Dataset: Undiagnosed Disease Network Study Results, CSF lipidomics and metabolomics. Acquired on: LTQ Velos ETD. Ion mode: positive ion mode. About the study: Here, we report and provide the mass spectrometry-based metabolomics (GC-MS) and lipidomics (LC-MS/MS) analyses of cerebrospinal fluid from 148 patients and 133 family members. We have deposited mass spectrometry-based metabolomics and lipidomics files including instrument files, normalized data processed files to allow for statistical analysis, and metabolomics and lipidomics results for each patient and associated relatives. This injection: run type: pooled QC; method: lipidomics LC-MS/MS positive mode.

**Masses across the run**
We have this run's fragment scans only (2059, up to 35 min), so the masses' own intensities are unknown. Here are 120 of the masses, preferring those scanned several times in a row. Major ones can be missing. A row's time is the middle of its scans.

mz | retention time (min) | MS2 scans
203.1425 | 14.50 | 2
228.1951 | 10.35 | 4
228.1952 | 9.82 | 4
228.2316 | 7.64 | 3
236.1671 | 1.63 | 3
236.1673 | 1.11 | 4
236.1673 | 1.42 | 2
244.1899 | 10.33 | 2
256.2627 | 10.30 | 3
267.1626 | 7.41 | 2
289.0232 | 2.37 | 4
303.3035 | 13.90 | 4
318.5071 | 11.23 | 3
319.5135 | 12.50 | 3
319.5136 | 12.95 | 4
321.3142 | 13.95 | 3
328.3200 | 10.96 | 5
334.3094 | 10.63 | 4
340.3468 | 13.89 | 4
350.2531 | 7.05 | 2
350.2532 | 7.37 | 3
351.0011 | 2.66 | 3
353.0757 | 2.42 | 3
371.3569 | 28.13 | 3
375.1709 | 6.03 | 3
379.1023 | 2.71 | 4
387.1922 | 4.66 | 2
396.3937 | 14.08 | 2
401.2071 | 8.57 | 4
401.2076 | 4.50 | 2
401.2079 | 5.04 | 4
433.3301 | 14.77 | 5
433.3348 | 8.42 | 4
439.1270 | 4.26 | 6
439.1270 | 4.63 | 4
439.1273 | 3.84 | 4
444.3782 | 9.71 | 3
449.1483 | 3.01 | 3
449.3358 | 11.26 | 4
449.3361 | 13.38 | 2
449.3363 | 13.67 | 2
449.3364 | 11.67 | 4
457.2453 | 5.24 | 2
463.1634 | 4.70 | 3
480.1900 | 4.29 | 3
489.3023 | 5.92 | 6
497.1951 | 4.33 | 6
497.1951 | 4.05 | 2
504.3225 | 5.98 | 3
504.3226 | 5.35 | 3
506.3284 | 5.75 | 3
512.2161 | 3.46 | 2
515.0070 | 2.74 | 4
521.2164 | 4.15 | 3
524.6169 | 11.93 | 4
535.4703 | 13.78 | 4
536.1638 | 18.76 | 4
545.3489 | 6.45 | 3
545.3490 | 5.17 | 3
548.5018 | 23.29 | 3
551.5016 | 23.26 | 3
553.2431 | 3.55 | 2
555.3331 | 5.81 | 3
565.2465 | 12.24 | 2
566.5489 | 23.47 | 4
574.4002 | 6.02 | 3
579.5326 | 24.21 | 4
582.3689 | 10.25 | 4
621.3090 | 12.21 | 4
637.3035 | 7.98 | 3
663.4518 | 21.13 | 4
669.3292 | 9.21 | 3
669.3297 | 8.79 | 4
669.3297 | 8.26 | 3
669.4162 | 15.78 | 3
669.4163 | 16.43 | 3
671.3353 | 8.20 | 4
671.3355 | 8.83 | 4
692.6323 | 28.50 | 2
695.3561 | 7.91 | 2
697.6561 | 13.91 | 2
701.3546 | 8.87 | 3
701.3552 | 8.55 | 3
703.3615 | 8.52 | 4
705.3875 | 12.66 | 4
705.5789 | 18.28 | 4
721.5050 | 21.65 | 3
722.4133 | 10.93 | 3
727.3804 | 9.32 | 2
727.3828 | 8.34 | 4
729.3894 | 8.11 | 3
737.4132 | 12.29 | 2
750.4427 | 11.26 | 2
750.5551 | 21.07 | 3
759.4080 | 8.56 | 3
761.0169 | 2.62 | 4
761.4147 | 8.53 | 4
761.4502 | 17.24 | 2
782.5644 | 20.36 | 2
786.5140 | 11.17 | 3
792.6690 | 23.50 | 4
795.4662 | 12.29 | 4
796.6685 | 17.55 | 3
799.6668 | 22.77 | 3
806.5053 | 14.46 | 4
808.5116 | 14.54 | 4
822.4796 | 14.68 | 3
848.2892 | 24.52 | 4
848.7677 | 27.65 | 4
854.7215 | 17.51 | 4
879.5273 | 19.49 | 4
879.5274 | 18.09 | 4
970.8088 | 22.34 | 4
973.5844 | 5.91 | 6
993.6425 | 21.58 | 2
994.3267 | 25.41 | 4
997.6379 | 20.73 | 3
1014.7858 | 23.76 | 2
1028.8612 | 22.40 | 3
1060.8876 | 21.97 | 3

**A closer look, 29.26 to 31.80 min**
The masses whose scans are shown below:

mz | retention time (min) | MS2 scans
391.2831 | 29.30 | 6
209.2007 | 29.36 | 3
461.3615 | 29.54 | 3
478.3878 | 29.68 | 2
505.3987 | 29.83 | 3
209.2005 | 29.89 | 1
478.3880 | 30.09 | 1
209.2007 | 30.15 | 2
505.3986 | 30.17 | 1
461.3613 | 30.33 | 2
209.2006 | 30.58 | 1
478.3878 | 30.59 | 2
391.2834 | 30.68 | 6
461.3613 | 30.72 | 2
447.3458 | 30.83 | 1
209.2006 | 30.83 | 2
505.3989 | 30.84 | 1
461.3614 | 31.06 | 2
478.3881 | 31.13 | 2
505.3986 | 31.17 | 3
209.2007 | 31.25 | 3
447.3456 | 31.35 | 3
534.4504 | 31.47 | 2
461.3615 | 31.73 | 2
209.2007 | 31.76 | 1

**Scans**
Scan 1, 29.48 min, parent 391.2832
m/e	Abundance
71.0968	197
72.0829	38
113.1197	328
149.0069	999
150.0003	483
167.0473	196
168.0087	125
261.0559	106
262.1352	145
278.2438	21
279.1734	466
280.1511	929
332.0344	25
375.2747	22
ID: Best ion formula, uncertain: C24H39O4+. A better scan would help confirm this. Much of the strong signal is not assigned to this ion.

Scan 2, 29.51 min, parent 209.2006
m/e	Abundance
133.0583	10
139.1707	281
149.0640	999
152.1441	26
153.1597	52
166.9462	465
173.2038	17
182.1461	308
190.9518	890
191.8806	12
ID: The ion is C13H25N2+. A better scan would help confirm this. Much of the strong signal is not assigned to this ion.

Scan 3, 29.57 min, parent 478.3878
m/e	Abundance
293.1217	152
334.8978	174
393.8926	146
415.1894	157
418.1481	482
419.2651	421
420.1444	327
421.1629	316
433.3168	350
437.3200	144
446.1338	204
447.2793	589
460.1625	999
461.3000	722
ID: Best ion formula, uncertain: C29H52NO4+. Much of the strong signal is not assigned to this ion.

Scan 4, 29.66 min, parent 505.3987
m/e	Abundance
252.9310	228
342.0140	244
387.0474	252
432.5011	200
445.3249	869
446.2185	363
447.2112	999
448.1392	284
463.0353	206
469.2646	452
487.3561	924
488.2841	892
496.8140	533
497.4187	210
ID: Best ion formula, uncertain: C30H53N2O4+. A better scan would help confirm this. Much of the strong signal is not assigned to this ion.

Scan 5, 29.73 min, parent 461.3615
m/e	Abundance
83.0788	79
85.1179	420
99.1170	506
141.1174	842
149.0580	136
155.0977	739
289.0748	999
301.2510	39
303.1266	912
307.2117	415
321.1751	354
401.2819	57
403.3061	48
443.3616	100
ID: Best ion formula, uncertain: C29H49O4+. A better scan would help confirm this. Much of the strong signal is not assigned to this ion.

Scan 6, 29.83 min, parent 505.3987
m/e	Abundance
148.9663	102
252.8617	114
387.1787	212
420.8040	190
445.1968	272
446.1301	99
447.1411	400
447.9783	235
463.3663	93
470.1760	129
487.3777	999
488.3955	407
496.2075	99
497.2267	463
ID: Best ion formula, uncertain: C30H53N2O4+. A better scan would help confirm this. Much of the strong signal is not assigned to this ion.

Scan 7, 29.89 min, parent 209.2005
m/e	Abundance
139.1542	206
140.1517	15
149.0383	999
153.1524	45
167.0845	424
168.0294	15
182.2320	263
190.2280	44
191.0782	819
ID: The ion is C13H25N2+. A better scan would help confirm this. Much of the strong signal is not assigned to this ion.

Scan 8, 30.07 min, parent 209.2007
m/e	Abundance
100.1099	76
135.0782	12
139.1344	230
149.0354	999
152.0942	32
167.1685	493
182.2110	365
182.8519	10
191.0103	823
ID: Reads as siloxane background ion. A better scan would help confirm this.

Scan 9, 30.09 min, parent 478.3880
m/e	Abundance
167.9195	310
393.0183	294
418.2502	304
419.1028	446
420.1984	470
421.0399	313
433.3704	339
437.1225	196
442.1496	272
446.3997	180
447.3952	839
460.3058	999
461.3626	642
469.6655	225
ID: Best ion formula, uncertain: C29H52NO4+. A better scan would help confirm this. Much of the strong signal is not assigned to this ion.

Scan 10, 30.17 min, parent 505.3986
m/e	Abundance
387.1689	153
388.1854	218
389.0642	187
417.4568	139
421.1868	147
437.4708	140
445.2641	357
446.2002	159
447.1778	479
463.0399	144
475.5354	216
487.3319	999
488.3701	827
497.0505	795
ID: Best ion formula, uncertain: C30H53N2O4+.

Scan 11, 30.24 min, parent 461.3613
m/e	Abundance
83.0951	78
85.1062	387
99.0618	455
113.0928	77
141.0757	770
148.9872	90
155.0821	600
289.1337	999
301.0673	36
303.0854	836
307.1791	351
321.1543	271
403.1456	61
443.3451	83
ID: Best ion formula, uncertain: C29H49O4+. Another ion of the same compound would help confirm this. Much of the strong signal is not assigned to this ion.

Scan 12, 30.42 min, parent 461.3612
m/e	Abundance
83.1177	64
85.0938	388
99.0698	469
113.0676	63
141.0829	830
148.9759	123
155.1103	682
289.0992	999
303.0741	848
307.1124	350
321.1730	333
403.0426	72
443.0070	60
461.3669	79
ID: Best ion formula, uncertain: C29H49O4+. Another ion of the same compound would help confirm this. Much of the strong signal is not assigned to this ion.

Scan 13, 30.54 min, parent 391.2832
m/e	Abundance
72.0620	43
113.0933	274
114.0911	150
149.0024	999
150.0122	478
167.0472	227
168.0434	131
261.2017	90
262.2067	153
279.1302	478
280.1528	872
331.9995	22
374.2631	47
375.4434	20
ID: The ion is C24H39O4+. A better scan would help confirm this. Much of the strong signal is not assigned to this ion.

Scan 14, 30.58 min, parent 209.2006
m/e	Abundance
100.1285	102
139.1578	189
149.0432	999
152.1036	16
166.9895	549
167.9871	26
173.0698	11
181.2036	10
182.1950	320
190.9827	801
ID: The ion is C13H25N2+. A better scan would help confirm this. Much of the strong signal is not assigned to this ion.

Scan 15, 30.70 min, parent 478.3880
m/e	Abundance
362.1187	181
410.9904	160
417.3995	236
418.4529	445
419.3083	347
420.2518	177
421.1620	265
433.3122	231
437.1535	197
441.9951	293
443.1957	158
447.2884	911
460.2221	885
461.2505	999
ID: Best ion formula, uncertain: C29H52NO4+. A better scan would help confirm this. Much of the strong signal is not assigned to this ion.

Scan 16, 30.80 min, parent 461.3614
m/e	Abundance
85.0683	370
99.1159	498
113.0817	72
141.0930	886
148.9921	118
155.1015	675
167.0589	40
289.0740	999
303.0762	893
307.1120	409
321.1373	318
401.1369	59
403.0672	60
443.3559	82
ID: Best ion formula, uncertain: C29H49O4+. Another ion of the same compound would help confirm this. Much of the strong signal is not assigned to this ion.

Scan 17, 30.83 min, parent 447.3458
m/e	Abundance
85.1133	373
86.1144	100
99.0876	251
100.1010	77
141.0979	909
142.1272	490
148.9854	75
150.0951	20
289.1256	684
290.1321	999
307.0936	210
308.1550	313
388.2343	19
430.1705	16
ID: Best ion formula, uncertain: C28H47O4+. A better scan would help confirm this. Much of the strong signal is not assigned to this ion.

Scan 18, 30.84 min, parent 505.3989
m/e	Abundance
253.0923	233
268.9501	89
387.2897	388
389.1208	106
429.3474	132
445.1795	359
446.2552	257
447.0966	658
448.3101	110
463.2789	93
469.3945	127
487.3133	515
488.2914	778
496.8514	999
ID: Best ion formula, uncertain: C30H53N2O4+. A better scan would help confirm this. Much of the strong signal is not assigned to this ion.

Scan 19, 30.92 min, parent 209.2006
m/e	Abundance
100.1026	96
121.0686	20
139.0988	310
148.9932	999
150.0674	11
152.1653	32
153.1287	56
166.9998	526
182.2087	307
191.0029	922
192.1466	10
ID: The ion is C13H25N2+. A better scan would help confirm this. Much of the strong signal is not assigned to this ion.

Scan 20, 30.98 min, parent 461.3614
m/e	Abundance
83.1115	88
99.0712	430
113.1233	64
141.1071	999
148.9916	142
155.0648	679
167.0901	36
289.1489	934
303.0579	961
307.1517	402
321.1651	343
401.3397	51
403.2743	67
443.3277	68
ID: Best ion formula, uncertain: C29H49O4+. Another ion of the same compound would help confirm this. Much of the strong signal is not assigned to this ion.

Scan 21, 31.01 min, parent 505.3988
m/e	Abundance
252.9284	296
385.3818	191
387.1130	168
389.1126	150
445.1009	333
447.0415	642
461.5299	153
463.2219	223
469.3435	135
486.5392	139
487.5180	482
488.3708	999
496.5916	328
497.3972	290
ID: Best ion formula, uncertain: C30H53N2O4+.

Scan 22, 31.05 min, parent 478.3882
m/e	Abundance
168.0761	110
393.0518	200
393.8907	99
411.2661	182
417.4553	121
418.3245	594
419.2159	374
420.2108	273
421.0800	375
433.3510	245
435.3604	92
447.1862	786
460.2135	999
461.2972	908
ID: Best ion formula, uncertain: C29H52NO4+. A better scan would help confirm this. Much of the strong signal is not assigned to this ion.

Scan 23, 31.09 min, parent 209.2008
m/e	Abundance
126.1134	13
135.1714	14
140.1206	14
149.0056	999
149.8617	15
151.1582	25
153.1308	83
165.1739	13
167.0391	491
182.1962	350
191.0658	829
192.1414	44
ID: The ion is C13H25N2+. A better scan would help confirm this. Much of the strong signal is not assigned to this ion.

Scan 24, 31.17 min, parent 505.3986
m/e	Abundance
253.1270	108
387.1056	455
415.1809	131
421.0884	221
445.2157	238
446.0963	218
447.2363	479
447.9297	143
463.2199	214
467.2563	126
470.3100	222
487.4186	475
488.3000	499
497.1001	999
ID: Best ion formula, uncertain: C30H53N2O4+. A better scan would help confirm this. Much of the strong signal is not assigned to this ion.

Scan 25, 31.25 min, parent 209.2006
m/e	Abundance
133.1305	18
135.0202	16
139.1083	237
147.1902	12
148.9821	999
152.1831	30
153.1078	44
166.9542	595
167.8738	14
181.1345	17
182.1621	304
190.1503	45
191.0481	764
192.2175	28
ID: Best ion formula, uncertain: C13H25N2+. A better scan would help confirm this. Much of the strong signal is not assigned to this ion.

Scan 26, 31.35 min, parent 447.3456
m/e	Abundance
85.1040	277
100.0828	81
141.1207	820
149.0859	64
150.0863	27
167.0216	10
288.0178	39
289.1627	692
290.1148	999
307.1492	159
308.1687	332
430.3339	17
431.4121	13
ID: Best ion formula, uncertain: C28H47O4+. Much of the strong signal is not assigned to this ion.

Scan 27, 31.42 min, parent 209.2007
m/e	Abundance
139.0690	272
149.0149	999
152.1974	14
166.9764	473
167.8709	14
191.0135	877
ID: Best ion formula, uncertain: C13H25N2+. A better scan would help confirm this. Much of the strong signal is not assigned to this ion.

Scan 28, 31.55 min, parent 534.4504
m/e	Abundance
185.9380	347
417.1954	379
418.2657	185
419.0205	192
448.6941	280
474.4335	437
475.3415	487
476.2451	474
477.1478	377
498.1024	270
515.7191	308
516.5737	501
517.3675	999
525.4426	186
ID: Best ion formula, uncertain: C33H60NO4+. A better scan would help confirm this. Much of the strong signal is not assigned to this ion.

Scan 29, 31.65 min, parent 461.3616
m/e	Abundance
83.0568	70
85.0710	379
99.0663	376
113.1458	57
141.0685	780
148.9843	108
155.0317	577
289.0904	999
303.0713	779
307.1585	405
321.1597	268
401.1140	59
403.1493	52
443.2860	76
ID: Best ion formula, uncertain: C29H49O4+. Another ion of the same compound would help confirm this. Much of the strong signal is not assigned to this ion.

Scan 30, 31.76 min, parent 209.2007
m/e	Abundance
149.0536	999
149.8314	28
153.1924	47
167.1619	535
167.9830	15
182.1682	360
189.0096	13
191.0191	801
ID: Best ion formula, uncertain: C13H25N2+. A better scan would help confirm this. Much of the strong signal is not assigned to this ion.

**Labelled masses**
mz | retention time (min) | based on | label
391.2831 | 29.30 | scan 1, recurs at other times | tentatively C24H39O4+ (the spectrum may be mixed) (perhaps background, or a peak's tail)
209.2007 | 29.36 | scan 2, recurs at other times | probably C13H25N2+ (the spectrum may be mixed) (perhaps background, or a peak's tail)
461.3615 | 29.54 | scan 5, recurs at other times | tentatively C29H49O4+ (the spectrum may be mixed) (perhaps background, or a peak's tail)
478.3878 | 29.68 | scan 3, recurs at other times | tentatively C29H52NO4+ (the spectrum may be mixed) (perhaps background, or a peak's tail)
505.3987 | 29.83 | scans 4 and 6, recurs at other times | tentatively C30H53N2O4+ (the spectrum may be mixed) (perhaps background, or a peak's tail)
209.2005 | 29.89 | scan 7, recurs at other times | probably C13H25N2+ (the spectrum may be mixed) (perhaps background, or a peak's tail)
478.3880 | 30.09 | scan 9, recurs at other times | tentatively C29H52NO4+ (the spectrum may be mixed) (perhaps background, or a peak's tail)
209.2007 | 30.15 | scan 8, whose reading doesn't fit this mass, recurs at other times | unknown (perhaps background, or a peak's tail)
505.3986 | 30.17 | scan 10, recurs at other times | tentatively C30H53N2O4+ (perhaps background, or a peak's tail)
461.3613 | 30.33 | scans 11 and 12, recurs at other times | tentatively C29H49O4+ (the spectrum may be mixed) (perhaps background, or a peak's tail)
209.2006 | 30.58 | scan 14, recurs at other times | probably C13H25N2+ (the spectrum may be mixed) (perhaps background, or a peak's tail)
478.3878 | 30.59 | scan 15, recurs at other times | tentatively C29H52NO4+ (the spectrum may be mixed) (perhaps background, or a peak's tail)
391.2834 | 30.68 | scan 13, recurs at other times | probably C24H39O4+ (the spectrum may be mixed) (perhaps background, or a peak's tail)
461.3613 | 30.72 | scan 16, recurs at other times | tentatively C29H49O4+ (the spectrum may be mixed) (perhaps background, or a peak's tail)
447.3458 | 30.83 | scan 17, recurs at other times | tentatively C28H47O4+ (the spectrum may be mixed) (perhaps background, or a peak's tail)
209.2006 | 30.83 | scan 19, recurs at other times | probably C13H25N2+ (the spectrum may be mixed) (perhaps background, or a peak's tail)
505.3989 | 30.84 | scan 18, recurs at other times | tentatively C30H53N2O4+ (the spectrum may be mixed) (perhaps background, or a peak's tail)
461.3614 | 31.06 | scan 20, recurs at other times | tentatively C29H49O4+ (the spectrum may be mixed) (perhaps background, or a peak's tail)
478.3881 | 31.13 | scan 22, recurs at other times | tentatively C29H52NO4+ (the spectrum may be mixed) (perhaps background, or a peak's tail)
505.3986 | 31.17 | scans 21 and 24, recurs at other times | tentatively C30H53N2O4+ (perhaps background, or a peak's tail)
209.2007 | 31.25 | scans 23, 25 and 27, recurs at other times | probably C13H25N2+ (the spectrum may be mixed) (perhaps background, or a peak's tail)
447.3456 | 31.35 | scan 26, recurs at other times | tentatively C28H47O4+ (the spectrum may be mixed) (perhaps background, or a peak's tail)
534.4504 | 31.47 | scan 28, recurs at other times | tentatively C33H60NO4+ (the spectrum may be mixed) (perhaps background, or a peak's tail)
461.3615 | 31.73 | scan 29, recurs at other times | tentatively C29H49O4+ (the spectrum may be mixed) (perhaps background, or a peak's tail)
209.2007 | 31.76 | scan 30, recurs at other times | tentatively C13H25N2+ (the spectrum may be mixed) (perhaps background, or a peak's tail)